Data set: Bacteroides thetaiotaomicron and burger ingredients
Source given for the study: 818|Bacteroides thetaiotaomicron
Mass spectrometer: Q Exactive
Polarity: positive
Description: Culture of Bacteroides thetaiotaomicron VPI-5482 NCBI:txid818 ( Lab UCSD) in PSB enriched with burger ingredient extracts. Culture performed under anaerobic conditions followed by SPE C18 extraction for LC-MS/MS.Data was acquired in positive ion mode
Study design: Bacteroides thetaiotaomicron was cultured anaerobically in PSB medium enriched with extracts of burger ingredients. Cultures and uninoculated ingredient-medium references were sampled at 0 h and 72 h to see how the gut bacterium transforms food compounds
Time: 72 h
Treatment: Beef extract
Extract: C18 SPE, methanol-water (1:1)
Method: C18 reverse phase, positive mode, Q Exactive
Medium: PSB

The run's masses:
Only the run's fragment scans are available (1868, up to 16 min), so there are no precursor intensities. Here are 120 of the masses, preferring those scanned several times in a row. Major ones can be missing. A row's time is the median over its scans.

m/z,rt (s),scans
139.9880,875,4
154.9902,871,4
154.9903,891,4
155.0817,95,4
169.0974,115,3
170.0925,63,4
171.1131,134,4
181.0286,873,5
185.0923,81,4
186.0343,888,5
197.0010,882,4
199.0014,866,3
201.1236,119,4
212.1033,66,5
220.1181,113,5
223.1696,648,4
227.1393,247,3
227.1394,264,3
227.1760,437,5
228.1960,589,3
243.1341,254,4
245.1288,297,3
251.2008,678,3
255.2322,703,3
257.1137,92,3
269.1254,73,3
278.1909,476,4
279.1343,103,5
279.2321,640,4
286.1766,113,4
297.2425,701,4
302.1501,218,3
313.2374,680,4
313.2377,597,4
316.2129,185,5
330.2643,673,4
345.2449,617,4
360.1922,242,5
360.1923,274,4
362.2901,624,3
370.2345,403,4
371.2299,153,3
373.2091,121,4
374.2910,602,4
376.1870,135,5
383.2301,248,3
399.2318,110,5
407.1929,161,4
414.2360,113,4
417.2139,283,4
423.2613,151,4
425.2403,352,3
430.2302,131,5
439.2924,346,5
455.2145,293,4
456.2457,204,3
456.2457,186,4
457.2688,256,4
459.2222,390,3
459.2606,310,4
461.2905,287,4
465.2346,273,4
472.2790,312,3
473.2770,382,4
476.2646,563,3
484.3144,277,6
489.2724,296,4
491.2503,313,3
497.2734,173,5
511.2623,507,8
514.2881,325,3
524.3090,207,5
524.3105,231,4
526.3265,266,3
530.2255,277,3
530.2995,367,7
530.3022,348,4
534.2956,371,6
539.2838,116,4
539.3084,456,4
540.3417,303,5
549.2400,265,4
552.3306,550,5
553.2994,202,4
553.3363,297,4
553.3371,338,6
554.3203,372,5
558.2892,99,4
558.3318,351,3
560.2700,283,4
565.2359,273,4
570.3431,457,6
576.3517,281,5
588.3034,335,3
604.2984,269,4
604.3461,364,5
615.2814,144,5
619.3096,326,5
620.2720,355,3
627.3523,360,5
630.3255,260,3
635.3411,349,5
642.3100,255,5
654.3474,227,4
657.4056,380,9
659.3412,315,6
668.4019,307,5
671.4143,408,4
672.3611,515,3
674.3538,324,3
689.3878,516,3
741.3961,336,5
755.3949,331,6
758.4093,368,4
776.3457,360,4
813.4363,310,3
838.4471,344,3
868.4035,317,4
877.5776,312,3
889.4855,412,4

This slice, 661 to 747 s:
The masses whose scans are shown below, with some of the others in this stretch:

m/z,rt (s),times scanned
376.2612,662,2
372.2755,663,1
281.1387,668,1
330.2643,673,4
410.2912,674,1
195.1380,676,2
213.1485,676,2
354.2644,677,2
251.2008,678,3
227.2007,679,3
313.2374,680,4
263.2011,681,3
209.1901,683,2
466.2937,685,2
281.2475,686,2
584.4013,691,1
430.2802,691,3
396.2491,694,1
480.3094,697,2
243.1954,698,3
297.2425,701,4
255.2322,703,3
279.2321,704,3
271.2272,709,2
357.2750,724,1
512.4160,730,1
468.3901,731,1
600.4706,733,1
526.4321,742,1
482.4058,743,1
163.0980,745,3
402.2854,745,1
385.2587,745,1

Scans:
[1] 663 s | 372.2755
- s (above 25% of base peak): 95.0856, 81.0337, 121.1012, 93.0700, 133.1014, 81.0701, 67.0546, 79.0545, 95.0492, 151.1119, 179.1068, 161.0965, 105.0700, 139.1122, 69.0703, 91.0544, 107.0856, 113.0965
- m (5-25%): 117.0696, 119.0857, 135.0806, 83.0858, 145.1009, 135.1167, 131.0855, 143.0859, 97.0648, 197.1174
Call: Ion C20H38NO5+, likely [M+NH4]+ of C20H34O5; structure open.
Peak formulas, by exact mass: 197.1174: C11H17O3+ loss of C9H21NO2; 179.1068: C11H15O2+; 161.0965: C11H13O+; 151.1119: C10H15O+; 145.1009: C11H13+; 143.0859: C11H11+; 139.1122: C9H15O+; 135.1167: C10H15+; 135.0806: C9H11O+; 133.1014: C10H13+; 131.0855: C10H11+; 121.1012: C9H13+; 119.0857: C9H11+; 117.0696: C9H9+; 113.0965: C7H13O+; 107.0856: C8H11+; 105.0700: C8H9+; 97.0648: C6H9O+; 95.0856: C7H11+; 95.0492: C6H7O+; 93.0700: C7H9+; 91.0544: C7H7+; 83.0858: C6H11+; 81.0701: C6H9+; 81.0337: C5H5O+; 79.0545: C6H7+; 69.0703: C5H9+; 67.0546: C5H7+
Candidates for C20H34O5 [M+NH4]+, with the chance of each: CCOC(=O)CCCCCCCC1OC1CC1OC1CC1OC1CC (0.19); not listed (0.81)

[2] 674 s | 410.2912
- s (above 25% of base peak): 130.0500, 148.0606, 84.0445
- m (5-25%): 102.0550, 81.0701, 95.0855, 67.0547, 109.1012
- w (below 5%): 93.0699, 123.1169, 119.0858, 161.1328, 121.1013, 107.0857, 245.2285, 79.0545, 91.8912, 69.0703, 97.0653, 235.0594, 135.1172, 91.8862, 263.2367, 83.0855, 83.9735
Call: Ion C23H40NO5+, likely [M+H]+ of C23H39NO5; structure open. Likely class: Carboxylic acids and derivatives.
Peak formulas, by exact mass: 161.1328: C12H17+; 148.0606: C5H10NO4+; 130.0500: C5H8NO3+; 123.1169: C9H15+; 119.0858: C9H11+; 109.1012: C8H13+; 102.0550: C4H8NO2+; 95.0855: C7H11+; 93.0699: C7H9+; 84.0445: C4H6NO+; 81.0701: C6H9+; 67.0547: C5H7+

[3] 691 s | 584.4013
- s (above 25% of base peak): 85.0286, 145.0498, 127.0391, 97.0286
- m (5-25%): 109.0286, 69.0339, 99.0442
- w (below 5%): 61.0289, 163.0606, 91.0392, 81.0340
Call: Best ion formula, uncertain: C28H58NO11+.
Peak formulas, by exact mass: 145.0498: C6H9O4+; 127.0391: C6H7O3+; 109.0286: C6H5O2+; 99.0442: C5H7O2+; 97.0286: C5H5O2+; 85.0286: C4H5O2+; 69.0339: C4H5O+; 61.0289: C2H5O2+
Candidates for C28H54O11 [M+NH4]+, with the chance of each: CCCCCCCCCCCCCCCCOC1OC(CO)C(OC2OC(CO)C(O)C(O)C2O)C(O)C1O (0.29); CCCCCCCCCCCCCCCCOC1OC(COC2OC(CO)C(O)C(O)C2O)C(O)C(O)C1O (0.06); CC(C)CCCC(C)CCCC(C)CCCOC1OC(COC2OC(CO)C(O)C(O)C2O)C(O)C(O)C1O (0.05); CCCCCCCCCCCCCCCCOC1OC(CO)C(O)C(O)C1OC1OC(CO)C(O)C(O)C1O (0.04); CCCCCCCCC(CCCCCC)COC1OC(CO)C(OC2OC(CO)C(O)C(O)C2O)C(O)C1O (0.03); not listed (0.53)

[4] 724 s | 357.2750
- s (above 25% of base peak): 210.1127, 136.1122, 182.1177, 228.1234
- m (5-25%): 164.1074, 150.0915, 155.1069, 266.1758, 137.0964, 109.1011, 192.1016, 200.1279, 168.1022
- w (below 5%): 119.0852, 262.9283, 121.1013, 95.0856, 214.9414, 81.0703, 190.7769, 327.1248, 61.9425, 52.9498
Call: Ion C19H37N2O4+, likely [M+NH4]+ of C19H33NO4; structure open.
Peak formulas, by exact mass: 228.1234: C11H18NO4+ loss of C8H19N; 200.1279: C10H18NO3+ loss of C9H19NO; 192.1016: C11H14NO2+; 182.1177: C10H16NO2+ loss of C9H21NO2; 168.1022: C9H14NO2+ loss of C10H23NO2; 164.1074: C10H14NO+; 155.1069: C9H15O2+; 150.0915: C9H12NO+; 137.0964: C9H13O+; 136.1122: C9H14N+; 109.1011: C8H13+

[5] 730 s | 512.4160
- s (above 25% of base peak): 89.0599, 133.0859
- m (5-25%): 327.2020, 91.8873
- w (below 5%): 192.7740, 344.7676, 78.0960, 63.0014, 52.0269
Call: Ion C26H58NO8+, likely [M+NH4]+ of C26H54O8; structure open. Likely class: Organooxygen compounds.
Peak formulas, by exact mass: 327.2020: C14H31O8+ loss of C12H27N; 133.0859: C6H13O3+; 89.0599: C4H9O2+

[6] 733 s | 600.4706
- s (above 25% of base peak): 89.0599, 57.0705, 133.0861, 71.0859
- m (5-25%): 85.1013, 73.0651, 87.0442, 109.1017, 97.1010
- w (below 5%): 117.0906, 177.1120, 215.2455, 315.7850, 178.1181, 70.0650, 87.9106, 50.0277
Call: [M+NH4]+ of Polidocanol (C30H62O10); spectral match. CCCCCCCCCCCCOCCOCCOCCOCCOCCOCCOCCOCCOCCO The spectrum does not place double bonds or branches.
Peak formulas, by exact mass: 177.1120: C8H17O4+; 133.0861: C6H13O3+; 117.0906: C6H13O2+; 89.0599: C4H9O2+; 85.1013: C6H13+; 73.0651: C4H9O+; 71.0859: C5H11+; 57.0705: C4H9+

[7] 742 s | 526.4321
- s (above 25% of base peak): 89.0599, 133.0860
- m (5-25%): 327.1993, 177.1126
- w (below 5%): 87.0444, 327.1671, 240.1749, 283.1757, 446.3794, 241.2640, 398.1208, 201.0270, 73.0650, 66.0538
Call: Ion C27H60NO8+, likely [M+NH4]+ of C27H56O8; structure open. Likely class: Organooxygen compounds.
Peak formulas, by exact mass: 87.0444: C4H7O2+
Candidates for C27H56O8 [M+NH4]+, with the chance of each: CCCCCCCCCCCCCOCCOCCOCCOCCOCCOCCOCCO (0.19); CCCCCCCCCCCC(C)OCCOCCOCCOCCOCCOCCOCCO (in silico) (0.10); not listed (0.71)

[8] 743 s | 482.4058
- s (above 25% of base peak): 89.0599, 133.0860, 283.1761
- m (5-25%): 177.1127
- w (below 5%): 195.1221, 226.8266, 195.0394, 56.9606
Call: Ion C25H56NO7+, likely [M+NH4]+ of C25H52O7; structure open. Likely class: Organooxygen compounds.
Peak formulas, by exact mass: 283.1761: C12H27O7+ loss of C13H29N
Candidates for C25H52O7 [M+NH4]+, with the chance of each: CCCCCCCCCCCCCOCCOCCOCCOCCOCCOCCO (0.28); CCCCCCCCCCCC(C)OCCOCCOCCOCCOCCOCCO (in silico) (0.06); not listed (0.66)

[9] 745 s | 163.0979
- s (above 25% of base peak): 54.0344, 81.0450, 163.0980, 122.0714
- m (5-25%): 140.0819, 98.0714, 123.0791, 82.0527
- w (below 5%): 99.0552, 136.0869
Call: The ion is C8H11N4+.
Peak formulas, by exact mass: 163.0980: C8H11N4+ (precursor); 122.0714: C6H8N3+ loss of C2H3N; 98.0714: C4H8N3+ loss of C4H3N; 81.0450: C4H5N2+ loss of C4H6N2; 54.0344: C3H4N+ loss of C5H7N3

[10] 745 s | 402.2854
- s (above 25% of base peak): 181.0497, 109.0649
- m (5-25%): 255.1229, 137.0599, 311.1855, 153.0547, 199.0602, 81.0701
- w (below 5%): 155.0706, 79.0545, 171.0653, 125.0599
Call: Ion C21H40NO6+, likely [M+NH4]+ of C21H36O6; structure open.
Peak formulas, by exact mass: 199.0602: C9H11O5+; 181.0497: C9H9O4+; 155.0706: C8H11O3+; 153.0547: C8H9O3+; 137.0599: C8H9O2+; 109.0649: C7H9O+; 81.0701: C6H9+
Candidates for C21H36O6 [M+NH4]+, with the chance of each: tributyl cyclohexane-1,2,4-tricarboxylate, CCCCOC(=O)C1CCC(C(=O)OCCCC)C(C(=O)OCCCC)C1 (0.22); tributyl cyclohexane-1,2,3-tricarboxylate, CCCCOC(=O)C1CCCC(C(=O)OCCCC)C1C(=O)OCCCC (0.13); tributyl cyclohexane-1,3,5-tricarboxylate, CCCCOC(=O)C1CC(C(=O)OCCCC)CC(C(=O)OCCCC)C1 (0.11); tris(2-methylpropyl) cyclohexane-1,2,3-tricarboxylate, CC(C)COC(=O)C1CCCC(C(=O)OCC(C)C)C1C(=O)OCC(C)C (0.09); tris(2-methylpropyl) cyclohexane-1,3,5-tricarboxylate, CC(C)COC(=O)C1CC(C(=O)OCC(C)C)CC(C(=O)OCC(C)C)C1 (0.07); not listed (0.38)

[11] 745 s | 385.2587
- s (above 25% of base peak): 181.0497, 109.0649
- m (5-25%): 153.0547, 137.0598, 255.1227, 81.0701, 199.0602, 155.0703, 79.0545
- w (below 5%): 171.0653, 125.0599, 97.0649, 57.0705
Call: Appears at about the same time as scan 10, and the two masses fit one molecule, C21H36O6, as [M+NH4]+ there and [M+H]+ here. The ion is then C21H37O6+.
Peak formulas, by exact mass: 255.1227: C13H19O5+ loss of C8H18O; 199.0602: C9H11O5+ loss of C12H26O; 181.0497: C9H9O4+; 155.0703: C8H11O3+; 153.0547: C8H9O3+; 137.0598: C8H9O2+; 109.0649: C7H9O+; 81.0701: C6H9+; 79.0545: C6H7+
Candidates for C21H36O6 [M+H]+, with the chance of each: tributyl cyclohexane-1,2,3-tricarboxylate, CCCCOC(=O)C1CCCC(C(=O)OCCCC)C1C(=O)OCCCC (0.22); tributyl cyclohexane-1,2,4-tricarboxylate, CCCCOC(=O)C1CCC(C(=O)OCCCC)C(C(=O)OCCCC)C1 (0.15); tris(2-methylpropyl) cyclohexane-1,2,3-tricarboxylate, CC(C)COC(=O)C1CCCC(C(=O)OCC(C)C)C1C(=O)OCC(C)C (0.09); tributyl cyclohexane-1,3,5-tricarboxylate, CCCCOC(=O)C1CC(C(=O)OCCCC)CC(C(=O)OCCCC)C1 (0.06); tris(2-methylpropyl) cyclohexane-1,2,4-tricarboxylate, CC(C)COC(=O)C1CCC(C(=O)OCC(C)C)C(C(=O)OCC(C)C)C1 (0.06); not listed (0.42)

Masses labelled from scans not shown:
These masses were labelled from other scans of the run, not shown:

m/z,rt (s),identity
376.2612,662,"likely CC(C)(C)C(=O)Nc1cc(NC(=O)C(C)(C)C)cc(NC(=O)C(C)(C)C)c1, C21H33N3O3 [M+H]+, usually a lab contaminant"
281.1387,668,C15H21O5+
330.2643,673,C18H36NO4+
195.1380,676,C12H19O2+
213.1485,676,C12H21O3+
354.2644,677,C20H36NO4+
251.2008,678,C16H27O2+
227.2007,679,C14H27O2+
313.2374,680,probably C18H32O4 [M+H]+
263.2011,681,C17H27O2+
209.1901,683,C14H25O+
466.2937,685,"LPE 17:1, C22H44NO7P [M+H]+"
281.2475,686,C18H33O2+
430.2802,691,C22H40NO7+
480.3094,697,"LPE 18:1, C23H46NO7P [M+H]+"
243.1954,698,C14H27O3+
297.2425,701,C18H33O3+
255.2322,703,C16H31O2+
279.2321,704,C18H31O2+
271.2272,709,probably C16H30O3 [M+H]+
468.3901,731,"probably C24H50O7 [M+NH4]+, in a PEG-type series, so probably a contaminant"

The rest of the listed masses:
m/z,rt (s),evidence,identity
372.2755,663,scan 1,probably C20H34O5 [M+NH4]+
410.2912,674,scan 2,probably C23H39NO5 [M+H]+
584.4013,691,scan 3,tentatively C28H58NO11+
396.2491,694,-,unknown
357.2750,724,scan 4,probably C19H33NO4 [M+NH4]+
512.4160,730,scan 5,"probably C26H54O8 [M+NH4]+, in a PEG-type series, so probably a contaminant"
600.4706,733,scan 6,"putatively Polidocanol or an isomer, C30H62O10 [M+NH4]+, usually a lab contaminant"
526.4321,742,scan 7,probably C27H56O8 [M+NH4]+
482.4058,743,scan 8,probably C25H52O7 [M+NH4]+
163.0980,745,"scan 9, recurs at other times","C8H11N4+ (perhaps background, or a peak's tail)"
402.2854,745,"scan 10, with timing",probably [M+NH4]+ of the molecule that gives 385.2587 (C21H36O6)
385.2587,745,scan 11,probably C21H36O6 [M+H]+

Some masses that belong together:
- At 745 s, 2 masses probably come from one molecule, C21H36O6: 385.2587 [M+H]+ and 402.2854 [M+NH4]+.